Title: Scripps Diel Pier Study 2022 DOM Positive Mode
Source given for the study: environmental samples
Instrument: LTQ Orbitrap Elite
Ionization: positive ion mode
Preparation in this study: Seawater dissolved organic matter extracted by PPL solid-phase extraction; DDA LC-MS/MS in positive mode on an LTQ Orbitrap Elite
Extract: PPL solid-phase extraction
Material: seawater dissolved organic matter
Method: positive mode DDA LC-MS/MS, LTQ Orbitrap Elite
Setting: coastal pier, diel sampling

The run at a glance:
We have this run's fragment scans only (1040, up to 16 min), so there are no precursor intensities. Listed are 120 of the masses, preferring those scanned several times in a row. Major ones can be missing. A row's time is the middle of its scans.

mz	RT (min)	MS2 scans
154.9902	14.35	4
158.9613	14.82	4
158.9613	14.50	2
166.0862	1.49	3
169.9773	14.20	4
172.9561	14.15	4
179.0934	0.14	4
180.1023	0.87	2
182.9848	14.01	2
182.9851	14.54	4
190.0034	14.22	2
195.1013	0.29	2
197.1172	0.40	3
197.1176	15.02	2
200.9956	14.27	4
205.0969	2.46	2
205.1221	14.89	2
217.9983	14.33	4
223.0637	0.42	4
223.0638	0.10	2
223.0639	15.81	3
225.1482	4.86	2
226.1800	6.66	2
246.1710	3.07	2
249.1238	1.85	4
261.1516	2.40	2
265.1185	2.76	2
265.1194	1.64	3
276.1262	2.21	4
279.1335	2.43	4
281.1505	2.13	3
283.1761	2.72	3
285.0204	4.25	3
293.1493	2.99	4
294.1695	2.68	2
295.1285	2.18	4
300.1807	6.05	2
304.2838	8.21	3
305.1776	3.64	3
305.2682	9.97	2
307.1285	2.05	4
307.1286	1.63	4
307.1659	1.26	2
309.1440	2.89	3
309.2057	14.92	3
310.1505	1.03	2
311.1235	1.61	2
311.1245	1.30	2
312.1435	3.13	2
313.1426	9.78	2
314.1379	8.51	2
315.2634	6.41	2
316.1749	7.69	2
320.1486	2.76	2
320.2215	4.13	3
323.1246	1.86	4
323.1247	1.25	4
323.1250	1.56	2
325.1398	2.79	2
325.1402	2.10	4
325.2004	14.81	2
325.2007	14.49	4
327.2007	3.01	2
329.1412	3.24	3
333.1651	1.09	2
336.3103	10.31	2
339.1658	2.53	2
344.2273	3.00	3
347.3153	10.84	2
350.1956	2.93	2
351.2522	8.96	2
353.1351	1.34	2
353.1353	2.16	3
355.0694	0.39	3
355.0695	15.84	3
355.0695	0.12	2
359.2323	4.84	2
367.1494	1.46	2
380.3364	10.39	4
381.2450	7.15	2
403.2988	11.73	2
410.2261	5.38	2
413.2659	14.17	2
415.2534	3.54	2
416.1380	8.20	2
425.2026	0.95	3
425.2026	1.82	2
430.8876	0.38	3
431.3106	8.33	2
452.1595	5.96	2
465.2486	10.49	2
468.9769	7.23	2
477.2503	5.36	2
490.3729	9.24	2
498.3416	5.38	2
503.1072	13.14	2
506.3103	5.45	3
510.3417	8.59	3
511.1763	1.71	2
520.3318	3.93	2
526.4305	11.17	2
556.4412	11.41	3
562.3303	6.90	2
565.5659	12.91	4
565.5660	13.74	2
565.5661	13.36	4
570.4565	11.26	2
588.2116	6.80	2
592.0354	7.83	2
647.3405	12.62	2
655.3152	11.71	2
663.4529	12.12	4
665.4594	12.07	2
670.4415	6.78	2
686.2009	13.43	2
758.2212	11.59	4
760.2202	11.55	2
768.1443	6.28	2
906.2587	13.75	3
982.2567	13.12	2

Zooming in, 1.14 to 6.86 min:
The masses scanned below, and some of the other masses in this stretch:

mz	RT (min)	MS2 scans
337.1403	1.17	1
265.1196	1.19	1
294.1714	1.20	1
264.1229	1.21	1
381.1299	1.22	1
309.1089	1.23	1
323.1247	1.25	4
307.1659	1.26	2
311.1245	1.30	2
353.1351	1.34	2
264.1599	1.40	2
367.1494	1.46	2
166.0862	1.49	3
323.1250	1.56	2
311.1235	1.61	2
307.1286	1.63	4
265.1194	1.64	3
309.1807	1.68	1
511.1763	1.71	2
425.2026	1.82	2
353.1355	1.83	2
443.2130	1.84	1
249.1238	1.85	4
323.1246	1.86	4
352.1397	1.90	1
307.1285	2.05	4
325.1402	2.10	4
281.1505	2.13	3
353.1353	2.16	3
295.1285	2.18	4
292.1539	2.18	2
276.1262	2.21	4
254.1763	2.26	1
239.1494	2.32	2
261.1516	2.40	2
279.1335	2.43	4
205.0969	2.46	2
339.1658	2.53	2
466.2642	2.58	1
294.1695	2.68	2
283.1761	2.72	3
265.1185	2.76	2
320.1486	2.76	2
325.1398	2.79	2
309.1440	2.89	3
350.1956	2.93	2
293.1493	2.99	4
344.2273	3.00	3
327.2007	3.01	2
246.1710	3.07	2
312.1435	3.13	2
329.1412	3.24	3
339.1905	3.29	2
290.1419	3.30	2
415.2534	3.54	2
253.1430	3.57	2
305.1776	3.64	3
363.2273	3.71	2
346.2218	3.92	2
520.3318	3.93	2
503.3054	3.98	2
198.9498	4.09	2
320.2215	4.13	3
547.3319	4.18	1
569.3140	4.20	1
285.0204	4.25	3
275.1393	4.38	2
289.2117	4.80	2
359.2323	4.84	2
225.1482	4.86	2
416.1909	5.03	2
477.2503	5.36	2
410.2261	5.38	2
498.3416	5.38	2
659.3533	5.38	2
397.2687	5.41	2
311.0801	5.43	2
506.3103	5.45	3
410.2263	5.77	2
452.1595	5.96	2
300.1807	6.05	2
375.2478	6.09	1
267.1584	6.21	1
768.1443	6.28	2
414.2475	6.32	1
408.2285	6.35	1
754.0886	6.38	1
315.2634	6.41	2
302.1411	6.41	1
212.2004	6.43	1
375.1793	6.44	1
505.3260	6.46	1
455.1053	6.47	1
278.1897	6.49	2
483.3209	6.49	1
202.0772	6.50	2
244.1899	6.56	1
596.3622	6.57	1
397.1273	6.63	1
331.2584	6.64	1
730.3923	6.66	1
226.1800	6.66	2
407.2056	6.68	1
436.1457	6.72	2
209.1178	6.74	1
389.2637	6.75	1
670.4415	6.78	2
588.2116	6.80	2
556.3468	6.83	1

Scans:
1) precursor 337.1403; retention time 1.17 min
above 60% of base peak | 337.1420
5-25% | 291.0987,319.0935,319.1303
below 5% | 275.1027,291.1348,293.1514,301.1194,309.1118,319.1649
Precursor loses 2 H2O to 301.1194, CH2O2 to 291.1348, C2H6O to 291.0987.

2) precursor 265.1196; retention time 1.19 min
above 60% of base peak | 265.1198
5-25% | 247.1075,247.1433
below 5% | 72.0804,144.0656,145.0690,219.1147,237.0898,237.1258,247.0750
Likely calcium adduct ion: CaC10H22N2O2Na+. Confidence 0.59.

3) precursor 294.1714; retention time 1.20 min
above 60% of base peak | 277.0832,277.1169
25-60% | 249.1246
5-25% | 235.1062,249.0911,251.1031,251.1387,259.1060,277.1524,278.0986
Likely metal adduct ion. Confidence 0.71.

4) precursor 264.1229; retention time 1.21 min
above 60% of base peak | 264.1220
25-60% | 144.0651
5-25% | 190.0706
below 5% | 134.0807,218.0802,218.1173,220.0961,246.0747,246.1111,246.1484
Likely formula C14H17NO4 ([M+H]+, ion C14H18NO4+). Confidence 0.76.
Structure candidates for C14H17NO4 [M+H]+, most likely first:
- 31% 2-morpholin-4-yl-4-oxo-4-phenylbutanoic acid, O=C(CC(C(=O)O)N1CCOCC1)c1ccccc1
- 69% something else
Fragment ions:
- 144.0651 = C6H10NO3+
- 218.0802 = C12H12NO3+ (loss of C2H6O)
- 246.1111 = C14H16NO3+ (loss of H2O)
- 264.1220 = C14H18NO4+ (precursor)

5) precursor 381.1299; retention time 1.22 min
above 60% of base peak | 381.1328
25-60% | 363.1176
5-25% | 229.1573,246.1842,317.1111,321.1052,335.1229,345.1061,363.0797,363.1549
Likely metal adduct ion. Confidence 0.64.

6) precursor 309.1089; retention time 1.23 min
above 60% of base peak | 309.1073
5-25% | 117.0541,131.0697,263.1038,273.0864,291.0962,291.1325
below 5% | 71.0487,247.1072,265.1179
Likely formula C14H16N2O6 ([M+H]+, ion C14H17N2O6+). A better scan would help confirm this. Confidence 0.75.
Fragment ions:
- 71.0487 = C4H7O+
- 117.0541 = C5H9O3+
- 131.0697 = C6H11O3+
- 247.1072 = C13H15N2O3+ (loss of CH2O3)
- 265.1179 = C13H17N2O4+ (loss of CO2)
- 273.0864 = C14H13N2O4+ (loss of 2 H2O)
- 291.0962 = C14H15N2O5+ (loss of H2O)
- 309.1073 = C14H17N2O6+ (precursor)

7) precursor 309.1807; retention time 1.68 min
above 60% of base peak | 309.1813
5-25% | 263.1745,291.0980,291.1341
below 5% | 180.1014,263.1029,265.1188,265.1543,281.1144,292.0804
Likely calcium adduct ion: CaC10H29N4O4+. Confidence 0.57.

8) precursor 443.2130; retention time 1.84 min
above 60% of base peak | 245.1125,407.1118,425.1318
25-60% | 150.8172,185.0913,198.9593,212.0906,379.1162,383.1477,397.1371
No annotation.

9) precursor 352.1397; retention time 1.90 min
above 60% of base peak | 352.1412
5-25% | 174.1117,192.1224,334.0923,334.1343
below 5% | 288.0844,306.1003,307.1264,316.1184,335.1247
Precursor loses 2 H2O to 316.1184. Small ions: 174.1117 C8H16NO3+.

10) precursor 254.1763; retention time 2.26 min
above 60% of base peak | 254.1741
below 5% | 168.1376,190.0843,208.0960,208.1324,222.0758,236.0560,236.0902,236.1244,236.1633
Small ions: 168.1376 C10H18NO+.

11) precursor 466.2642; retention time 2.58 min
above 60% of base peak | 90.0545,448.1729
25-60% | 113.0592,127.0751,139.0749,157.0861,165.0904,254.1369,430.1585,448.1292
Best ion formula, uncertain: C21H40NO10+. Confidence 0.57.
Fragment ions:
- 90.0545 = C3H8NO2+
- 113.0592 = C6H9O2+
- 127.0751 = C7H11O2+
- 139.0749 = C8H11O2+
- 157.0861 = C8H13O3+
- 165.0904 = C10H13O2+
- 254.1369 = C13H20NO4+

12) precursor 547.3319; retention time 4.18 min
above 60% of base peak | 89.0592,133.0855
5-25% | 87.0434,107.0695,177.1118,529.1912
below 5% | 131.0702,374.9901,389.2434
Likely dodecaethylene glycol, OCCOCCOCCOCCOCCOCCOCCOCCOCCOCCOCCOCCO (C24H50O13, [M+H]+). Confidence 0.83.
Structure candidates for C24H50O13 [M+H]+, most likely first:
- 83% dodecaethylene glycol, OCCOCCOCCOCCOCCOCCOCCOCCOCCOCCOCCOCCO
- 17% something else
Fragment ions:
- 87.0434 = C4H7O2+
- 89.0592 = C4H9O2+ (*CCOCCO)
- 107.0695 = C4H11O3+ (*OCCOCCO)
- 131.0702 = C6H11O3+
- 133.0855 = C6H13O3+ (*CCOCCOCCO)
- 177.1118 = C8H17O4+ (*CCOCCOCCOCCO)

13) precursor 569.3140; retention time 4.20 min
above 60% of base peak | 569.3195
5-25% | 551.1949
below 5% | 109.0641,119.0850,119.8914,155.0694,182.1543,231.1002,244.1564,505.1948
Appears at about the same time as scan 12, and together they fit one molecule, C24H50O13, as [M+H]+ there and [M+Na]+ here. Going by this scan only: Small ions: 155.0694 C8H11O3+, 119.0850 C9H11+, 109.0641 C7H9O+.

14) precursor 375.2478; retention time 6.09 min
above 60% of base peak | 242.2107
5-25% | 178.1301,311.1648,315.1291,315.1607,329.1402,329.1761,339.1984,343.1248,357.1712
Unassigned.

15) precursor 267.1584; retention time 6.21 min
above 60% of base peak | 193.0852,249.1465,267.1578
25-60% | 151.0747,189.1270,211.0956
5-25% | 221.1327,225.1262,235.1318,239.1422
Likely formula C15H22O4 ([M+H]+, ion C15H23O4+). Confidence 0.74.
Fragment ions:
- 151.0747 = C9H11O2+
- 189.1270 = C13H17O+ (loss of C2H6O3)
- 193.0852 = C11H13O3+ (loss of C4H10O)
- 211.0956 = C11H15O4+ (loss of C4H8)
- 235.1318 = C14H19O3+ (loss of CH4O)
- 249.1465 = C15H21O3+ (loss of H2O)
- 267.1578 = C15H23O4+ (precursor)

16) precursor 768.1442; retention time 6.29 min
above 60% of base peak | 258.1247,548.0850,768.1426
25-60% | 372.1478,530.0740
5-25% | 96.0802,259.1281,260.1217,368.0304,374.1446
Small ions: 96.0802 C6H10N+.

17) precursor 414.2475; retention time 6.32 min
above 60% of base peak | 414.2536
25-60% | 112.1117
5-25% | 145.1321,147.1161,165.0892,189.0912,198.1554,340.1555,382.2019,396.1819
Best ion formula, uncertain: C21H36NO7+. A better scan would help confirm this.

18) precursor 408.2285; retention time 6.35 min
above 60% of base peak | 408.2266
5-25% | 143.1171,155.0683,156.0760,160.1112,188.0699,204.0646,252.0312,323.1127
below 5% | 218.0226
Small ions: 160.1112 C11H14N+, 156.0760 C6H10N3O2+, 143.1171 C7H15N2O+.

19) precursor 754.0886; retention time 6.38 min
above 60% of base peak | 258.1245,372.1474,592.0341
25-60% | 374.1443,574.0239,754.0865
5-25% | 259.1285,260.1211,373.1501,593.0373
Precursor loses C6H10O5 to 592.0341, C6H12O6 to 574.0239.

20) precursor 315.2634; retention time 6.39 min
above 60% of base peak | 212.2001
Likely 2-[3-(decanoylamino)propyl-dimethylazaniumyl]acetate, CCCCCCCCCC(=O)NCCC[N+](C)(C)CC(=O)[O-] (C17H34N2O3, [M+H]+). Confidence 0.72.
Structure candidates for C17H34N2O3 [M+H]+, most likely first:
- 72% 2-[3-(decanoylamino)propyl-dimethylazaniumyl]acetate, CCCCCCCCCC(=O)NCCC[N+](C)(C)CC(=O)[O-]
- 28% something else
Fragment ions:
- 212.2001 = C13H26NO+ (*CCCNC(=O)CCCCCCCCC)

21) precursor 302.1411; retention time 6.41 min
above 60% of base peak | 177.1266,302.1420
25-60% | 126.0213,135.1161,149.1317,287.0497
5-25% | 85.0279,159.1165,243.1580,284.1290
Likely formula C14H23NO4S ([M+H]+, ion C14H24NO4S+). Confidence 0.82.
Fragment ions:
- 85.0279 = C4H5O2+
- 126.0213 = C2H8NO3S+
- 135.1161 = C10H15+
- 149.1317 = C11H17+
- 159.1165 = C12H15+
- 177.1266 = C12H17O+
- 243.1580 = C13H23O4+ (loss of CHNS)
- 302.1420 = C14H24NO4S+ (precursor)

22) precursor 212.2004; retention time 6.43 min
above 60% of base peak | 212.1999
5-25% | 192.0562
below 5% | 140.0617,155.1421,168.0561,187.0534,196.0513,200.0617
Best ion formula, uncertain: C13H26NO+. The call may need more than this one scan.

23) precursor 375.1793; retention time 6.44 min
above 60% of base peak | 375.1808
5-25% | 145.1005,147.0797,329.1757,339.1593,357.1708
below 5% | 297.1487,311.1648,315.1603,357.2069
Small ions: 145.1005 C11H13+.

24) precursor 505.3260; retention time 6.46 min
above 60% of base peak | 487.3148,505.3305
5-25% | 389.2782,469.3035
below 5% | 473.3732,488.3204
Tentative formulas, best first: C24H51NaO7P+, score 0.14. Precursor loses H2O to 487.3148.

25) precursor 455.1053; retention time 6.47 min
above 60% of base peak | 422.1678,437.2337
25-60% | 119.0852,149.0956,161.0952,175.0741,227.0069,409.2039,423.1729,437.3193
Small ions: 149.0956 C10H13O+, 119.0852 C9H11+.

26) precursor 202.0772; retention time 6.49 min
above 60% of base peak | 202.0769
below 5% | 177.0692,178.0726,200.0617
Likely calcium adduct ion: CaC10H14N2+. Confidence 0.77.

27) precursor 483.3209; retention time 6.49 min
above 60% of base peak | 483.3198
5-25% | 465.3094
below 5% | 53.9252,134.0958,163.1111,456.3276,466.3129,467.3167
Best ion formula, uncertain: C29H43N2O4+. Confidence 0.61.
Fragment ions:
- 134.0958 = C9H12N+
- 163.1111 = C11H15O+
- 465.3094 = C29H41N2O3+ (loss of H2O)
- 483.3198 = C29H43N2O4+ (precursor)

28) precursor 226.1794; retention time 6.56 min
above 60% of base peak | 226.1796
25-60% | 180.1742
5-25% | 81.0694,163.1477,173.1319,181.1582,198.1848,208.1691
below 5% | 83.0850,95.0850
Composition C13H24NO2+; not identified further. Confidence 1.00.
Fragment ions:
- 81.0694 = C6H9+
- 83.0850 = C6H11+
- 95.0850 = C7H11+
- 163.1477 = C12H19+ (loss of CH5NO2)
- 173.1319 = C13H17+ (loss of 2 H2O + NH3)
- 180.1742 = C12H22N+ (loss of CH2O2)
- 181.1582 = C12H21O+ (loss of CH3NO)
- 198.1848 = C12H24NO+ (loss of CO)
- 208.1691 = C13H22NO+ (loss of H2O)
- 226.1796 = C13H24NO2+ (precursor)

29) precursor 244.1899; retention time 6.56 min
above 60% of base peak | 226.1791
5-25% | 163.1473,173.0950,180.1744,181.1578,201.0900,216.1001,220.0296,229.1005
[M+H]+ of C13H25NO3; probably N-Undecanoylglycine, CCCCCCCCCCC(=O)NCC(=O)O or a near isomer. Confidence 0.84.
Fragment ions:
- 163.1473 = C12H19+
- 180.1744 = C12H22N+ (loss of CH2O2 + H2O)
- 181.1578 = C12H21O+ (loss of CH5NO2)
- 226.1791 = C13H24NO2+ (loss of H2O)

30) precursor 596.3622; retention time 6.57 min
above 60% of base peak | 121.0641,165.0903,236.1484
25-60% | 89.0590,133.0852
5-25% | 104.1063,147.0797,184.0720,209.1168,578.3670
Composition C28H54NO12+; not identified further. Confidence 0.94. Class: Phenol ethers.
Fragment ions:
- 89.0590 = C4H9O2+
- 121.0641 = C8H9O+
- 133.0852 = C6H13O3+
- 147.0797 = C10H11O+
- 165.0903 = C10H13O2+
- 209.1168 = C12H17O3+
- 236.1484 = C10H22NO5+

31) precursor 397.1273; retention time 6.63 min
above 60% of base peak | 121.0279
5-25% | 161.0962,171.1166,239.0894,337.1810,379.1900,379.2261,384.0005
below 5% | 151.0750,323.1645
Best ion formula, uncertain: C22H21O7+. Confidence 0.58.
Fragment ions:
- 121.0279 = C7H5O2+
- 151.0750 = C9H11O2+
- 161.0962 = C11H13O+
- 171.1166 = C13H15+
- 239.0894 = C12H15O5+

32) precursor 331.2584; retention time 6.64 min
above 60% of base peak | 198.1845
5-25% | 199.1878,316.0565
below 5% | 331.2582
[M+H]+ of C17H34N2O4; a weak lead is CCCCCCCCCC(=O)NCCN(CCO)CCC(=O)O or something close to it. Confidence 0.51.
Structure candidates for C17H34N2O4 [M+H]+, most likely first:
- 37% CCCCCCCCCC(=O)NCCN(CCO)CCC(=O)O
- 63% something else
Fragment ions:
- 198.1845 = C12H24NO+
- 331.2582 = C17H35N2O4+ (precursor)

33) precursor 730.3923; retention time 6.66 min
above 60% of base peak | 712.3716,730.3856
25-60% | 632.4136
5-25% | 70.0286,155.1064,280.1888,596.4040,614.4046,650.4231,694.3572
Precursor loses HPO3 to 650.4231, H3PO4 to 632.4136. Small ions: 155.1064 C9H15O2+, 70.0286 C3H4NO+.

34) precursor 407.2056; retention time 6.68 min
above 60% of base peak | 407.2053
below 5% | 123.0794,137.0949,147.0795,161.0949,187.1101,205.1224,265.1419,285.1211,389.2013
Likely formula C22H30O7 ([M+H]+, ion C22H31O7+). Confidence 0.87.
Fragment ions:
- 123.0794 = C8H11O+
- 137.0949 = C9H13O+
- 147.0795 = C10H11O+
- 161.0949 = C11H13O+
- 187.1101 = C13H15O+
- 265.1419 = C15H21O4+
- 407.2053 = C22H31O7+ (precursor)

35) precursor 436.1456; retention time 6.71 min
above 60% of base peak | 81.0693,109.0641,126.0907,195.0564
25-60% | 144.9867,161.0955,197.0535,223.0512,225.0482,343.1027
Small ions: 126.0907 C7H12NO+, 109.0641 C7H9O+, 81.0693 C6H9+.

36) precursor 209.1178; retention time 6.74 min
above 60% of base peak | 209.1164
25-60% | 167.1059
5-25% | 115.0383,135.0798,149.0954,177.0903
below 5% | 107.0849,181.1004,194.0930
Precursor loses C2H2O to 167.1059, C2H4O2 to 149.0954. Small ions: 167.1059 C10H15O2+, 149.0954 C10H13O+, 135.0798 C9H11O+, 115.0383 C5H7O3+, 107.0849 C8H11+.

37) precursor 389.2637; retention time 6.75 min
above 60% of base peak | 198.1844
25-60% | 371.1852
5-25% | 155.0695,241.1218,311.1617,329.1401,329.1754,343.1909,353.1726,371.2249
Small ions: 155.0695 C8H11O3+.

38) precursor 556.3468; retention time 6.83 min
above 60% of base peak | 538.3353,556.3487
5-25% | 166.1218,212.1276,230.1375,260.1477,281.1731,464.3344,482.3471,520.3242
Composition C29H50NO9+; not identified further. Confidence 0.98.
Fragment ions:
- 166.1218 = C10H16NO+
- 212.1276 = C11H18NO3+
- 230.1375 = C11H20NO4+
- 260.1477 = C12H22NO5+
- 281.1731 = C16H25O4+
- 464.3344 = C27H46NO5+ (loss of C2H4O4)
- 520.3242 = C29H46NO7+ (loss of 2 H2O)
- 538.3353 = C29H48NO8+ (loss of H2O)
- 556.3487 = C29H50NO9+ (precursor)

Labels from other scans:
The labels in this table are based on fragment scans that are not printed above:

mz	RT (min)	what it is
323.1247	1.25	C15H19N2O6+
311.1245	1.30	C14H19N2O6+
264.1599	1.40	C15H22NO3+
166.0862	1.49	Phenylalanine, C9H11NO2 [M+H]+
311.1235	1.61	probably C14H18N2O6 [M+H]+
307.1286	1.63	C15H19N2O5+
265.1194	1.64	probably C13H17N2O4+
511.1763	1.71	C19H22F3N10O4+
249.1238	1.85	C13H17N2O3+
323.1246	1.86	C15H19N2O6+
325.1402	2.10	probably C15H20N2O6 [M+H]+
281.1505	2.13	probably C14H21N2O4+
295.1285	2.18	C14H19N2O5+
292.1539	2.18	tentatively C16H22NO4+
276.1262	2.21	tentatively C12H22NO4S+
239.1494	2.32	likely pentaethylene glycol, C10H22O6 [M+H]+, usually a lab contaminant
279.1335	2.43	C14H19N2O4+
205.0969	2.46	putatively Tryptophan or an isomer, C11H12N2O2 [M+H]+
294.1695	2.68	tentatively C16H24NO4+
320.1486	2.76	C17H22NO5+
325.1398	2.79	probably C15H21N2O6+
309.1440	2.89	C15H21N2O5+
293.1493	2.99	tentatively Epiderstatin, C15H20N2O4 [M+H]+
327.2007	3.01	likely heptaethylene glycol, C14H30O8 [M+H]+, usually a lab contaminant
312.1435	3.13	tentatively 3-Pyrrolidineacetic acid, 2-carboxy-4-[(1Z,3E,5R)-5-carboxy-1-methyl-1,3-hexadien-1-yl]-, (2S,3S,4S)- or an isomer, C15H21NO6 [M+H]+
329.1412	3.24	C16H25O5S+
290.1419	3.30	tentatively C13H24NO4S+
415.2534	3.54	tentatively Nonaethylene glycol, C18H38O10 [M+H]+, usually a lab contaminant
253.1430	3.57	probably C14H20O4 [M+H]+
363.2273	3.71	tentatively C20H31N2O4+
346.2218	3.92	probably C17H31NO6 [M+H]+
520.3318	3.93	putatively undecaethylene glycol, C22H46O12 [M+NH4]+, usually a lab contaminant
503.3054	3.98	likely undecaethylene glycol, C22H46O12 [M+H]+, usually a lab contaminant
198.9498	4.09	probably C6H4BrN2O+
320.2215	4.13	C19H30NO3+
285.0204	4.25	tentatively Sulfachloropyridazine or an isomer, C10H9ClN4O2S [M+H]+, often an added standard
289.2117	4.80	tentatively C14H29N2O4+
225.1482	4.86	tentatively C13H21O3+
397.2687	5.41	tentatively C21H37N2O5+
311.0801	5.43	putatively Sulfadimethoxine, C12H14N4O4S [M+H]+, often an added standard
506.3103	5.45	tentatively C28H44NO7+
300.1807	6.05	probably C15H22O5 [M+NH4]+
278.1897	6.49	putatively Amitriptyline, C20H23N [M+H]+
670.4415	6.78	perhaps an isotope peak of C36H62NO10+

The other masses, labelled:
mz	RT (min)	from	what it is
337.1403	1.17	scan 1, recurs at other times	unknown (perhaps background, or a peak's tail)
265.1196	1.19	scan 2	probably a calcium adduct ion
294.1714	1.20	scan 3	probably a metal adduct ion
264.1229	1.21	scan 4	probably C14H17NO4 [M+H]+
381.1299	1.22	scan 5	probably a metal adduct ion
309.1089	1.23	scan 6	probably C14H16N2O6 [M+H]+
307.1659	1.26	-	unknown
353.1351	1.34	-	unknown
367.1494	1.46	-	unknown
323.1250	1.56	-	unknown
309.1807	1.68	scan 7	probably a calcium adduct ion
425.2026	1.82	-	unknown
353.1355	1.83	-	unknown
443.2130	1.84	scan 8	unknown
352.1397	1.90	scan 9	unknown
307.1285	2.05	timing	probably [M+H-H2O]+ of the molecule that gives 325.1402 (C15H20N2O6)
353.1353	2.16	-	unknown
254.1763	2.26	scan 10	unknown
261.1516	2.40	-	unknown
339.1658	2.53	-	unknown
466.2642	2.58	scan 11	tentatively C21H40NO10+
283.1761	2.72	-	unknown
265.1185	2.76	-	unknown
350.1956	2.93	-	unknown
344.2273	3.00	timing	probably [M+NH4]+ of the molecule that gives 327.2007 (likely heptaethylene glycol), usually a lab contaminant
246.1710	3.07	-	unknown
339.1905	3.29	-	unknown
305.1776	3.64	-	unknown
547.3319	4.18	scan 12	likely dodecaethylene glycol, C24H50O13 [M+H]+, usually a lab contaminant
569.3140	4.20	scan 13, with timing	probably [M+Na]+ of the molecule that gives 547.3319 (likely dodecaethylene glycol), usually a lab contaminant
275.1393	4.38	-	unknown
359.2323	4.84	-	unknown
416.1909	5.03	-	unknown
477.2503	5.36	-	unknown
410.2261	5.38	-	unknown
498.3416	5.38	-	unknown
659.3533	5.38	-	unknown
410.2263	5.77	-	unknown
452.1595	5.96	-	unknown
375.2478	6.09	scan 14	unknown
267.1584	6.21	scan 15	probably C15H22O4 [M+H]+
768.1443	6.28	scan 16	unknown
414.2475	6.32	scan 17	tentatively C21H36NO7+
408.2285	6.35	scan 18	unknown
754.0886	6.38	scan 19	unknown
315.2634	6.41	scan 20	likely 2-[3-(decanoylamino)propyl-dimethylazaniumyl]acetate, C17H34N2O3 [M+H]+, usually a lab contaminant
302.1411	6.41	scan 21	probably C14H23NO4S [M+H]+
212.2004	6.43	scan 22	tentatively C13H26NO+
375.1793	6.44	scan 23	unknown
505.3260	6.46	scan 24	unknown
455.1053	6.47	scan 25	unknown
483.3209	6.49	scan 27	tentatively C29H43N2O4+
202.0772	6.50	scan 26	probably a calcium adduct ion
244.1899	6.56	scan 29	likely N-Undecanoylglycine or an isomer, C13H25NO3 [M+H]+
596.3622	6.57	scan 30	C28H54NO12+
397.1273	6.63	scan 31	tentatively C22H21O7+
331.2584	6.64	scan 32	tentatively CCCCCCCCCC(=O)NCCN(CCO)CCC(=O)O or an isomer, C17H34N2O4 [M+H]+
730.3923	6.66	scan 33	unknown
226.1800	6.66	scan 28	C13H24NO2+
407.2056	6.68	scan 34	probably C22H30O7 [M+H]+
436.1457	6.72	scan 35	unknown
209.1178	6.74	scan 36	unknown
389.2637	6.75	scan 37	unknown
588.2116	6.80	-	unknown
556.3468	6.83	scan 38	C29H50NO9+

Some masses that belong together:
- At 2.10 min, 2 masses probably come from one molecule, C15H20N2O6: 325.1402 [M+H]+ and 307.1285 [M+H-H2O]+.
- At 3.01 min, 2 masses probably come from one molecule, likely heptaethylene glycol (C14H30O8), usually a lab contaminant: 327.2007 [M+H]+ and 344.2273 [M+NH4]+.
- At 4.18 min, 2 masses probably come from one molecule, likely dodecaethylene glycol (C24H50O13), usually a lab contaminant: 547.3319 [M+H]+ and 569.3140 [M+Na]+.